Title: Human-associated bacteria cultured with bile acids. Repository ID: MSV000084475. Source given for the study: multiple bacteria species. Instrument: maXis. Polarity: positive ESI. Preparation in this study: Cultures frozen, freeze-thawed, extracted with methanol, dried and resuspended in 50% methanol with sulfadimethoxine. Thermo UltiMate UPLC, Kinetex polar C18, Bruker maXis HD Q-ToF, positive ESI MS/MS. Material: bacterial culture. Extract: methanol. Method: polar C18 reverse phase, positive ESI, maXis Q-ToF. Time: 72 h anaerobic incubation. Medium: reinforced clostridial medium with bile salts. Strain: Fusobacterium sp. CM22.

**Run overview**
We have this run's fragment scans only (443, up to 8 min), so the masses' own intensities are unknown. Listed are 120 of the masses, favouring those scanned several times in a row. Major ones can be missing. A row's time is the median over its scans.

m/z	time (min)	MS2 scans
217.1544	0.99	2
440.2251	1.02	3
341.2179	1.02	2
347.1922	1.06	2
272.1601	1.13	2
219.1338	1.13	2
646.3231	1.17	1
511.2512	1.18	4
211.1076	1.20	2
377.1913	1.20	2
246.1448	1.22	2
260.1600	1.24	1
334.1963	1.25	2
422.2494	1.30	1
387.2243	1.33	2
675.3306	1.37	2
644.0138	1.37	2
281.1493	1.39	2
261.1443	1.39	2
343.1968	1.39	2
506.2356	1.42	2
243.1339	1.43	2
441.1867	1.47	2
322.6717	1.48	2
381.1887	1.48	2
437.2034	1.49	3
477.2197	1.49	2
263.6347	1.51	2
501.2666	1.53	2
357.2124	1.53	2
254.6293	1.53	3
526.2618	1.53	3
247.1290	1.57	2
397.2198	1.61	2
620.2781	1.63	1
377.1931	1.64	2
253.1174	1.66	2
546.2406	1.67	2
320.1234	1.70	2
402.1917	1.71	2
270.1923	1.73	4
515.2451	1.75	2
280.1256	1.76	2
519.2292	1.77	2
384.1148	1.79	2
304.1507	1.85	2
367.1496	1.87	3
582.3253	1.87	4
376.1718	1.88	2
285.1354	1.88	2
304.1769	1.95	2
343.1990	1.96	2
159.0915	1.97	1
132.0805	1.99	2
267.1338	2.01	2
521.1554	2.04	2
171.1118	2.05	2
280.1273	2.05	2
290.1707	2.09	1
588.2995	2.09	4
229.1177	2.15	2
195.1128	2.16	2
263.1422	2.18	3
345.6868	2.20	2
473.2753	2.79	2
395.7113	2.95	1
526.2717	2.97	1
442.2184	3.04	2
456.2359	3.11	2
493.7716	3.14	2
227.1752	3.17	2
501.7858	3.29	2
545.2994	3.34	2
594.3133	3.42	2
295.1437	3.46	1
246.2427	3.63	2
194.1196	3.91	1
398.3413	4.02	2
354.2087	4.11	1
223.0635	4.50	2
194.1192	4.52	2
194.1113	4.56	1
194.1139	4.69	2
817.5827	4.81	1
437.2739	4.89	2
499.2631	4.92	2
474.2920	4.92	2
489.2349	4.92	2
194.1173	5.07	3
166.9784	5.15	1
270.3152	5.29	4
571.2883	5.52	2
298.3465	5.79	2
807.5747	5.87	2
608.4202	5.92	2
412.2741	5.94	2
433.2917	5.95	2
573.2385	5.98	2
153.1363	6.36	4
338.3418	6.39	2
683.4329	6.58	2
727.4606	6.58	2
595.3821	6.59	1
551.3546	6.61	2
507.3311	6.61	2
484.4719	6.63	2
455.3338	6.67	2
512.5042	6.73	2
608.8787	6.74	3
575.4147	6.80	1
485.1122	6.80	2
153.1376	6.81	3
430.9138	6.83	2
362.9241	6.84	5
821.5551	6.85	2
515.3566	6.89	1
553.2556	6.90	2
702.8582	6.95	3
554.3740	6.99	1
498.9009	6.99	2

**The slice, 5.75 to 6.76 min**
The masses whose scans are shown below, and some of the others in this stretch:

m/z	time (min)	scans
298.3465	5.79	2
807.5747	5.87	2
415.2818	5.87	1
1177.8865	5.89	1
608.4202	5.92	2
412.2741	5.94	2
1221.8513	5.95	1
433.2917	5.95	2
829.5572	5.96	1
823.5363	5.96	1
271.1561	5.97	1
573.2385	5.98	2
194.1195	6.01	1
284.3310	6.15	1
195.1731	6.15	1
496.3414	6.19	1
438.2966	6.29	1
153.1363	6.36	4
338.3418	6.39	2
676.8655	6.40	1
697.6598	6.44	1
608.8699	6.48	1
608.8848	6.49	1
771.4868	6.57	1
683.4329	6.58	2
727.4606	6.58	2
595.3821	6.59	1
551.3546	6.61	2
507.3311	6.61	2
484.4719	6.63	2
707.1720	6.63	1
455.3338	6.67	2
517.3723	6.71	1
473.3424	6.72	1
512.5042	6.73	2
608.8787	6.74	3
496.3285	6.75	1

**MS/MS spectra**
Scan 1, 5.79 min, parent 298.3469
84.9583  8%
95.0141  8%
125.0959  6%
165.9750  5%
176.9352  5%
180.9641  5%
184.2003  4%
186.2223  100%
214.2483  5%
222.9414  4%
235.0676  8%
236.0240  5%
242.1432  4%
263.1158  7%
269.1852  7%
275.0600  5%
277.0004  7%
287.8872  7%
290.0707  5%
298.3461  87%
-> The ion is C20H44N+. Estimated probability 0.95.
Peak formulas, by exact mass: 186.2223 = C12H28N+; 298.3461 = precursor

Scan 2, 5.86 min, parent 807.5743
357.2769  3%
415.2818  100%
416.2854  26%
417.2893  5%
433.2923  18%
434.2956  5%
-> The ion is C48H80NaO8+. Estimated probability 0.97.

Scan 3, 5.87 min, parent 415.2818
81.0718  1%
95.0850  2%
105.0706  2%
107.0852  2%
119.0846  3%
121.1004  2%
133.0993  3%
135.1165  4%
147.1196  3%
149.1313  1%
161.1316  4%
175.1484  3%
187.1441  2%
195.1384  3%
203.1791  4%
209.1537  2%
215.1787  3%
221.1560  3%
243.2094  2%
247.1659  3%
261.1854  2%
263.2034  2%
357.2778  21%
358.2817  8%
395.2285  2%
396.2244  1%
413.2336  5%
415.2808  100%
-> ChenoDeoxyCholic acid, CC(CCC(=O)O)C1CCC2C3C(O)CC4CC(O)CCC4(C)C3CCC12C or a close isomer (C24H40O4, [M+Na]+). Estimated probability 0.93.
Peak formulas, by exact mass: 95.0850 = C7H11+; 105.0706 = C8H9+; 107.0852 = C8H11+; 119.0846 = C9H11+; 121.1004 = C9H13+; 135.1165 = C10H15+; 161.1316 = C12H17+; 175.1484 = C13H19+; 195.1384 = C12H19O2+; 203.1791 = C15H23+; 209.1537 = C13H21O2+; 215.1787 = C16H23+; 247.1659 = C14H24NaO2+; 261.1854 = C17H25O2+; 415.2808 = precursor

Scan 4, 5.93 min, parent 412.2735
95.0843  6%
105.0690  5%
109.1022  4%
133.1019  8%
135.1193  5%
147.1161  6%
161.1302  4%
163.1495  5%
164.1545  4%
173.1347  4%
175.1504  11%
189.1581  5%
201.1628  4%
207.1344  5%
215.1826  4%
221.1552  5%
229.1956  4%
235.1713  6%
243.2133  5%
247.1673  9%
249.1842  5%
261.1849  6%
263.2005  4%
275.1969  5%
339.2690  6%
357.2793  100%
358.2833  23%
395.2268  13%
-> Small ions: 147.1161 C11H15+, 133.1019 C10H13+, 105.0690 C8H9+. Formula: undetermined. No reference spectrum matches.

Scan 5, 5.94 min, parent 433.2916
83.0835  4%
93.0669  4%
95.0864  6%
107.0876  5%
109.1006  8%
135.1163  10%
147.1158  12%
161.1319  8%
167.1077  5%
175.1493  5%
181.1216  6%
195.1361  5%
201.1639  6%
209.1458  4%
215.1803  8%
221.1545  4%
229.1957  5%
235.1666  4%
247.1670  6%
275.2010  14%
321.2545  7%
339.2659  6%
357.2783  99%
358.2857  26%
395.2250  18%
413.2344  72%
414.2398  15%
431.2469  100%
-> The ion is C24H42NaO5+. Another ion of the same compound would help confirm this. Much of the strong signal is not assigned to this ion.

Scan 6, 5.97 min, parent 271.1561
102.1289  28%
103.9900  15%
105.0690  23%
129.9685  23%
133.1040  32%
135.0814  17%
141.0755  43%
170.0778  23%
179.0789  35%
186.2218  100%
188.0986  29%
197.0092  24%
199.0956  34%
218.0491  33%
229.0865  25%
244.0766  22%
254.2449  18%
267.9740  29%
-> Small ions: 135.0814 C9H11O+, 105.0690 C8H9+. Formula: undetermined. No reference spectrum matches.

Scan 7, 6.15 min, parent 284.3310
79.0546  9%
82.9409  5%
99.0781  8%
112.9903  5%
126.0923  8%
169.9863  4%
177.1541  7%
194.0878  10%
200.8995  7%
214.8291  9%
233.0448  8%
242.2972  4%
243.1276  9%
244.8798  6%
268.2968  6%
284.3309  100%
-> Tentative composition C19H42N+. A better scan would help confirm this.

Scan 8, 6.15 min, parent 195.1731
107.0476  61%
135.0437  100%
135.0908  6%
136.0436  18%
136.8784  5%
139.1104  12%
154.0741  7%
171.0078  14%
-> Tentative composition C13H23O+. A better scan would help confirm this. Much of the strong signal is not assigned to this ion.

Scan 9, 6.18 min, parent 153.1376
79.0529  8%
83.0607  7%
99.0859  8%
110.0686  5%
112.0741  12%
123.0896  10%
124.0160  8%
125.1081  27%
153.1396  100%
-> Tentative composition C9H17N2+. A better scan would help confirm this.

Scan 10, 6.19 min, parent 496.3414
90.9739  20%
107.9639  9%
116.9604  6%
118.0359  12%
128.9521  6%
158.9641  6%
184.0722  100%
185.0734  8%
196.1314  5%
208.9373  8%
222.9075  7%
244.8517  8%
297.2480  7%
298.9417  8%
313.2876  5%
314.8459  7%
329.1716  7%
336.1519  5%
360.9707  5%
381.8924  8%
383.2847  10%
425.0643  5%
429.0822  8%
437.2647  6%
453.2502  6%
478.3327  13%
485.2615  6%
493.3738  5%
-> The ion is C24H51NO7P+. Estimated probability 0.97.
Peak formulas, by exact mass: 184.0722 = C5H15NO4P+; 313.2876 = C23H37+; 329.1716 = C13H30O7P+; 437.2647 = C21H42O7P+

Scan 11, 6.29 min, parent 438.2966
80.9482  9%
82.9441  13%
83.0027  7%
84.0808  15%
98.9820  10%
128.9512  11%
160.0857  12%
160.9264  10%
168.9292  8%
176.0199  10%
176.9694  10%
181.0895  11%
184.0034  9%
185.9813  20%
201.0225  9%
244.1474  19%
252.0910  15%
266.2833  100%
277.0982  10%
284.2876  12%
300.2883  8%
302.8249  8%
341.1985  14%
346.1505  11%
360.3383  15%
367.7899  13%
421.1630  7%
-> Tentatively the lipid LPE O-16:1 (C21H44NO6P, [M+H]+).

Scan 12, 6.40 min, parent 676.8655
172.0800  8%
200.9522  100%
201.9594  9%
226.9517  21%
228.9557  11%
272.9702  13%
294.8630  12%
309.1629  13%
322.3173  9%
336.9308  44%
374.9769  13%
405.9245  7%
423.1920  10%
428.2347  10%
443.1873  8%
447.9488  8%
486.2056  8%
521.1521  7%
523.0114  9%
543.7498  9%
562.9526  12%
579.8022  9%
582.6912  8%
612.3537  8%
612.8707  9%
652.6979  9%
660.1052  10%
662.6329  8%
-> Reads as inorganic or metal-containing ion. Estimated probability 0.65.

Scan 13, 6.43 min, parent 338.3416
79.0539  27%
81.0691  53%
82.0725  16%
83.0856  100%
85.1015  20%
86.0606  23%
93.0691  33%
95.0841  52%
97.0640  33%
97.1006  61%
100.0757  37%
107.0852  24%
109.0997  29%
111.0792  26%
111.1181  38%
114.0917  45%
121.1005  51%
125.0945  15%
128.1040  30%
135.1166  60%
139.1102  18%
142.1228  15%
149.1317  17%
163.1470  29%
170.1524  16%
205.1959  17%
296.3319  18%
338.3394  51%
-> Ion C22H44NO+, likely [M+H]+ of C22H43NO; structure open. Estimated probability 0.96.
Peak formulas, by exact mass: 79.0539 = C6H7+; 81.0691 = C6H9+; 83.0856 = C6H11+; 85.1015 = C6H13+; 86.0606 = C4H8NO+; 93.0691 = C7H9+; 97.0640 = C6H9O+; 97.1006 = C7H13+; 100.0757 = C5H10NO+; 107.0852 = C8H11+; 114.0917 = C6H12NO+; 121.1005 = C9H13+; 135.1166 = C10H15+; 142.1228 = C8H16NO+; 149.1317 = C11H17+; 296.3319 = C20H42N+; 338.3394 = precursor

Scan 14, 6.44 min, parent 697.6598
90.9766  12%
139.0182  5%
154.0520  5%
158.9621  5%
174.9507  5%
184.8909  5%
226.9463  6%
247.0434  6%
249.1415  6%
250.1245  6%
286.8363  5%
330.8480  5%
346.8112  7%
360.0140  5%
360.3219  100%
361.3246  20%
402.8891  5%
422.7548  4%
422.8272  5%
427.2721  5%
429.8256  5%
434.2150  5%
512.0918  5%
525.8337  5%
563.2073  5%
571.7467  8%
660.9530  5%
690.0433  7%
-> Appears at about the same time as scan 13, and the two masses fit one molecule, C22H43NO, as [M+H]+ there and [2M+Na]+ here. That would make the ion C44H86N2NaO2+.
Peak formulas, by exact mass: 360.3219 = C22H43NNaO+

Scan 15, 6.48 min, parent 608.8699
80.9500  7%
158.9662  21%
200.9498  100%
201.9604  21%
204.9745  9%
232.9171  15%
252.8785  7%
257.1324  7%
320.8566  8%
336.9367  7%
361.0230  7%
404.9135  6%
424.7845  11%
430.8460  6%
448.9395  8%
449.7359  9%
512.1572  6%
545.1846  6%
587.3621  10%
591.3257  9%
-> Reads as inorganic or metal-containing ion. Estimated probability 0.65.

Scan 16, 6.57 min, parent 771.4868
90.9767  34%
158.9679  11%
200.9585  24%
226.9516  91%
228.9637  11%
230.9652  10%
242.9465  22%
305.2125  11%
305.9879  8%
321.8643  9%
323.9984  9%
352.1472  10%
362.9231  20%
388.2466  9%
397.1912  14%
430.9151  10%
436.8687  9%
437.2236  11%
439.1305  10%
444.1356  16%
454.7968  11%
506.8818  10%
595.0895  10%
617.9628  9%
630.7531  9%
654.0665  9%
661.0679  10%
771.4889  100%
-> Tentative composition C40H72N2O10P+. A better scan would help confirm this. Much of the strong signal is not assigned to this ion.

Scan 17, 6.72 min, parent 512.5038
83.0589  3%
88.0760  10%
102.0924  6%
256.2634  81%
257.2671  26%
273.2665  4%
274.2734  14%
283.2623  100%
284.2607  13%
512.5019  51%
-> The ion is C32H66NO3+. Estimated probability 0.99.
Peak formulas, by exact mass: 88.0760 = C4H10NO+; 256.2634 = C16H34NO+; 274.2734 = C16H36NO2+; 283.2623 = C18H35O2+; 512.5019 = precursor

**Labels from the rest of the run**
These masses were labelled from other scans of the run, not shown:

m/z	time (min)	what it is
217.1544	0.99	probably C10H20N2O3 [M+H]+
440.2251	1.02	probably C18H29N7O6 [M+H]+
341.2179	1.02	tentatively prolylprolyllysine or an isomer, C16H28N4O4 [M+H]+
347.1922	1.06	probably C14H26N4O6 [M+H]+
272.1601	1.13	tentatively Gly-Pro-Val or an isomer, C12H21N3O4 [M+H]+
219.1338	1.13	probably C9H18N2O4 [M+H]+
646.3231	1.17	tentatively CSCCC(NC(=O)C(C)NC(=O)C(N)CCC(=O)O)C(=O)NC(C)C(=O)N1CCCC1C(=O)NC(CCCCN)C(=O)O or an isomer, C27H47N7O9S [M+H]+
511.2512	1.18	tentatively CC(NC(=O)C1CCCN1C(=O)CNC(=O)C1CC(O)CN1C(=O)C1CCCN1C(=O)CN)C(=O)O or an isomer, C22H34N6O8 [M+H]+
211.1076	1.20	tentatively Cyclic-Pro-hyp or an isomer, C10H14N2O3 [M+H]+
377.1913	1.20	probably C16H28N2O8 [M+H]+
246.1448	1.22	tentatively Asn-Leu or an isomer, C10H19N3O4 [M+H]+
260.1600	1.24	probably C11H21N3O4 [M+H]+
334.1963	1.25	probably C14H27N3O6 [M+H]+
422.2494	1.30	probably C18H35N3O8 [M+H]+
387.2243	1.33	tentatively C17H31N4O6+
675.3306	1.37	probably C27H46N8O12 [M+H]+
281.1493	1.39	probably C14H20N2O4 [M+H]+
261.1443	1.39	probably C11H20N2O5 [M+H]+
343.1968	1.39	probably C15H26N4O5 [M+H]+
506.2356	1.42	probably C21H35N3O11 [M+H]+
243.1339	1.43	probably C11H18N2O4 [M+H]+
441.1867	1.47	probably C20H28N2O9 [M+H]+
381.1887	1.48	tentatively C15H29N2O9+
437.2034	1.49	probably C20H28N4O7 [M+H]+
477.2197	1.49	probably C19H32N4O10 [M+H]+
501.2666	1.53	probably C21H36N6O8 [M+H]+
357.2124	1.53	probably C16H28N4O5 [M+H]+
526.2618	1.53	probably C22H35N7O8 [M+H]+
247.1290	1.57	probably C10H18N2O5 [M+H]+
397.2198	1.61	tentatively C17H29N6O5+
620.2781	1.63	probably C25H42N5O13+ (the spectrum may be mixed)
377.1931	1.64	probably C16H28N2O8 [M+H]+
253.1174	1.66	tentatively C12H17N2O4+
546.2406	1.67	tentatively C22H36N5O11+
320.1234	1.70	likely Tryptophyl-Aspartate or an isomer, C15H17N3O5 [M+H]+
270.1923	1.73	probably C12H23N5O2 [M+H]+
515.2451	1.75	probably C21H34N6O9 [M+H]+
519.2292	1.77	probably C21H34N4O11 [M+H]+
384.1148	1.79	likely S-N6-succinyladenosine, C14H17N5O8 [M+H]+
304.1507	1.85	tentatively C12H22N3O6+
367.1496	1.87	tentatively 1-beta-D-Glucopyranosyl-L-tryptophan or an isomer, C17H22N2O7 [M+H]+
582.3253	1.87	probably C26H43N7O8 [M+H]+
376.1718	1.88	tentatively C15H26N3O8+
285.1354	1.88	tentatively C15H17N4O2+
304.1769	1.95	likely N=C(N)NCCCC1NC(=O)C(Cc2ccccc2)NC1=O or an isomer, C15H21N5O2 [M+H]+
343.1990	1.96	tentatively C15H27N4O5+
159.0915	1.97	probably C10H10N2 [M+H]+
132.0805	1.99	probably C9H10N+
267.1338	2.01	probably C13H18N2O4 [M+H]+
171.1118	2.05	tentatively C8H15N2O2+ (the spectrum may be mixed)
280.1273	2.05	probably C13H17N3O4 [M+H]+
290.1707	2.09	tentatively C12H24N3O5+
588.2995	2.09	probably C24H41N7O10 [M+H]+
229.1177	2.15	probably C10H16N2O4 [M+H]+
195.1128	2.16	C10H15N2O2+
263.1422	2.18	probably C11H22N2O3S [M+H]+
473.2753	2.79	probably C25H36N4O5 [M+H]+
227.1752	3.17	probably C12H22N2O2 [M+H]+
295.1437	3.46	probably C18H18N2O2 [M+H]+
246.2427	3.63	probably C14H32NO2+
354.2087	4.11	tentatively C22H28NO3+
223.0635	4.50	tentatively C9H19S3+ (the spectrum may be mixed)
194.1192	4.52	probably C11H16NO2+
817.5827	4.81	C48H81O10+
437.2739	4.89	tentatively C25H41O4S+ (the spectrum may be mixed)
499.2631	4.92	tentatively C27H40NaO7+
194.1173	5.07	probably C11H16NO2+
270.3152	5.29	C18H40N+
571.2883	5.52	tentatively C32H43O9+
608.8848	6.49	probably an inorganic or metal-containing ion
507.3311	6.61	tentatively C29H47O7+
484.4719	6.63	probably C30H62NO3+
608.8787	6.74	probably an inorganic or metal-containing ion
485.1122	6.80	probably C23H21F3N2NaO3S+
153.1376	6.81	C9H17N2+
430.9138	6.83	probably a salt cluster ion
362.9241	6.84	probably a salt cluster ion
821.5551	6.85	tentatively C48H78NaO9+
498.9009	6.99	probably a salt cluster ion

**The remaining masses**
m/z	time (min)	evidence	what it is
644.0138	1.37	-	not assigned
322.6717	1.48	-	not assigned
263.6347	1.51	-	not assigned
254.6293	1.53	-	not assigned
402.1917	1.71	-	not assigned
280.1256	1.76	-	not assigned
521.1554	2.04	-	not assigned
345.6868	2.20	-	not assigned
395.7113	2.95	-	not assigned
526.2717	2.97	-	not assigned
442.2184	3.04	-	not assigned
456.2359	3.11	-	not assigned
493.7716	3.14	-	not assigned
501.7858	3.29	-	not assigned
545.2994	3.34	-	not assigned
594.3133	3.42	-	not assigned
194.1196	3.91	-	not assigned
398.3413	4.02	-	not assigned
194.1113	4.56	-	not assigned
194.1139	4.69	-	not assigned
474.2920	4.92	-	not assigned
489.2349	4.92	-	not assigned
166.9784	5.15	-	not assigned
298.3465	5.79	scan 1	C20H44N+
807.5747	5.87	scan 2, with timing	probably [2M+Na]+ of the molecule that gives 415.2818 (ChenoDeoxyCholic acid or an isomer)
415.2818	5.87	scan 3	ChenoDeoxyCholic acid or an isomer, C24H40O4 [M+Na]+
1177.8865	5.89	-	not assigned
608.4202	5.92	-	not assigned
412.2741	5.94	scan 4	not assigned
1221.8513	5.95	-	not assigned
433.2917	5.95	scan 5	probably C24H42NaO5+ (the spectrum may be mixed)
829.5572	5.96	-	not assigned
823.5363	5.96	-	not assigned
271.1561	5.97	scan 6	not assigned
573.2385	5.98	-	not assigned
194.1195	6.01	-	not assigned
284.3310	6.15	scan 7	tentatively C19H42N+
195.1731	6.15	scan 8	tentatively C13H23O+ (the spectrum may be mixed)
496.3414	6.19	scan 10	C24H51NO7P+
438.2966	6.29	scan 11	tentatively LPE O-16:1, C21H44NO6P [M+H]+
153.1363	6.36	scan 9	tentatively C9H17N2+
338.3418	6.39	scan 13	probably C22H43NO [M+H]+
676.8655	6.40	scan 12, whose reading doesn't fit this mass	not assigned
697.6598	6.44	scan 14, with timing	probably [2M+Na]+ of the molecule that gives 338.3418 (C22H43NO)
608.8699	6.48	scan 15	probably an inorganic or metal-containing ion
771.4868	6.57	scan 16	tentatively C40H72N2O10P+ (the spectrum may be mixed)
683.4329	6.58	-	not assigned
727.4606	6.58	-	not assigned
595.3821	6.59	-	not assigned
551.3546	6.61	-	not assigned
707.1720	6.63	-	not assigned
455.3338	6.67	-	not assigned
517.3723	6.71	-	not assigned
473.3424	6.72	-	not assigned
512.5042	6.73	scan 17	C32H66NO3+
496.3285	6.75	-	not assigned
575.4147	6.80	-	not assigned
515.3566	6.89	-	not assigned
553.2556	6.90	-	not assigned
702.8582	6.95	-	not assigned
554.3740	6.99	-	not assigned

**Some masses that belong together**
- At 5.87 min, 2 masses probably come from one molecule, ChenoDeoxyCholic acid or an isomer (C24H40O4): 415.2818 [M+Na]+ and 807.5747 [2M+Na]+.
- At 6.39 min, 2 masses probably come from one molecule, C22H43NO: 338.3418 [M+H]+ and 697.6598 [2M+Na]+.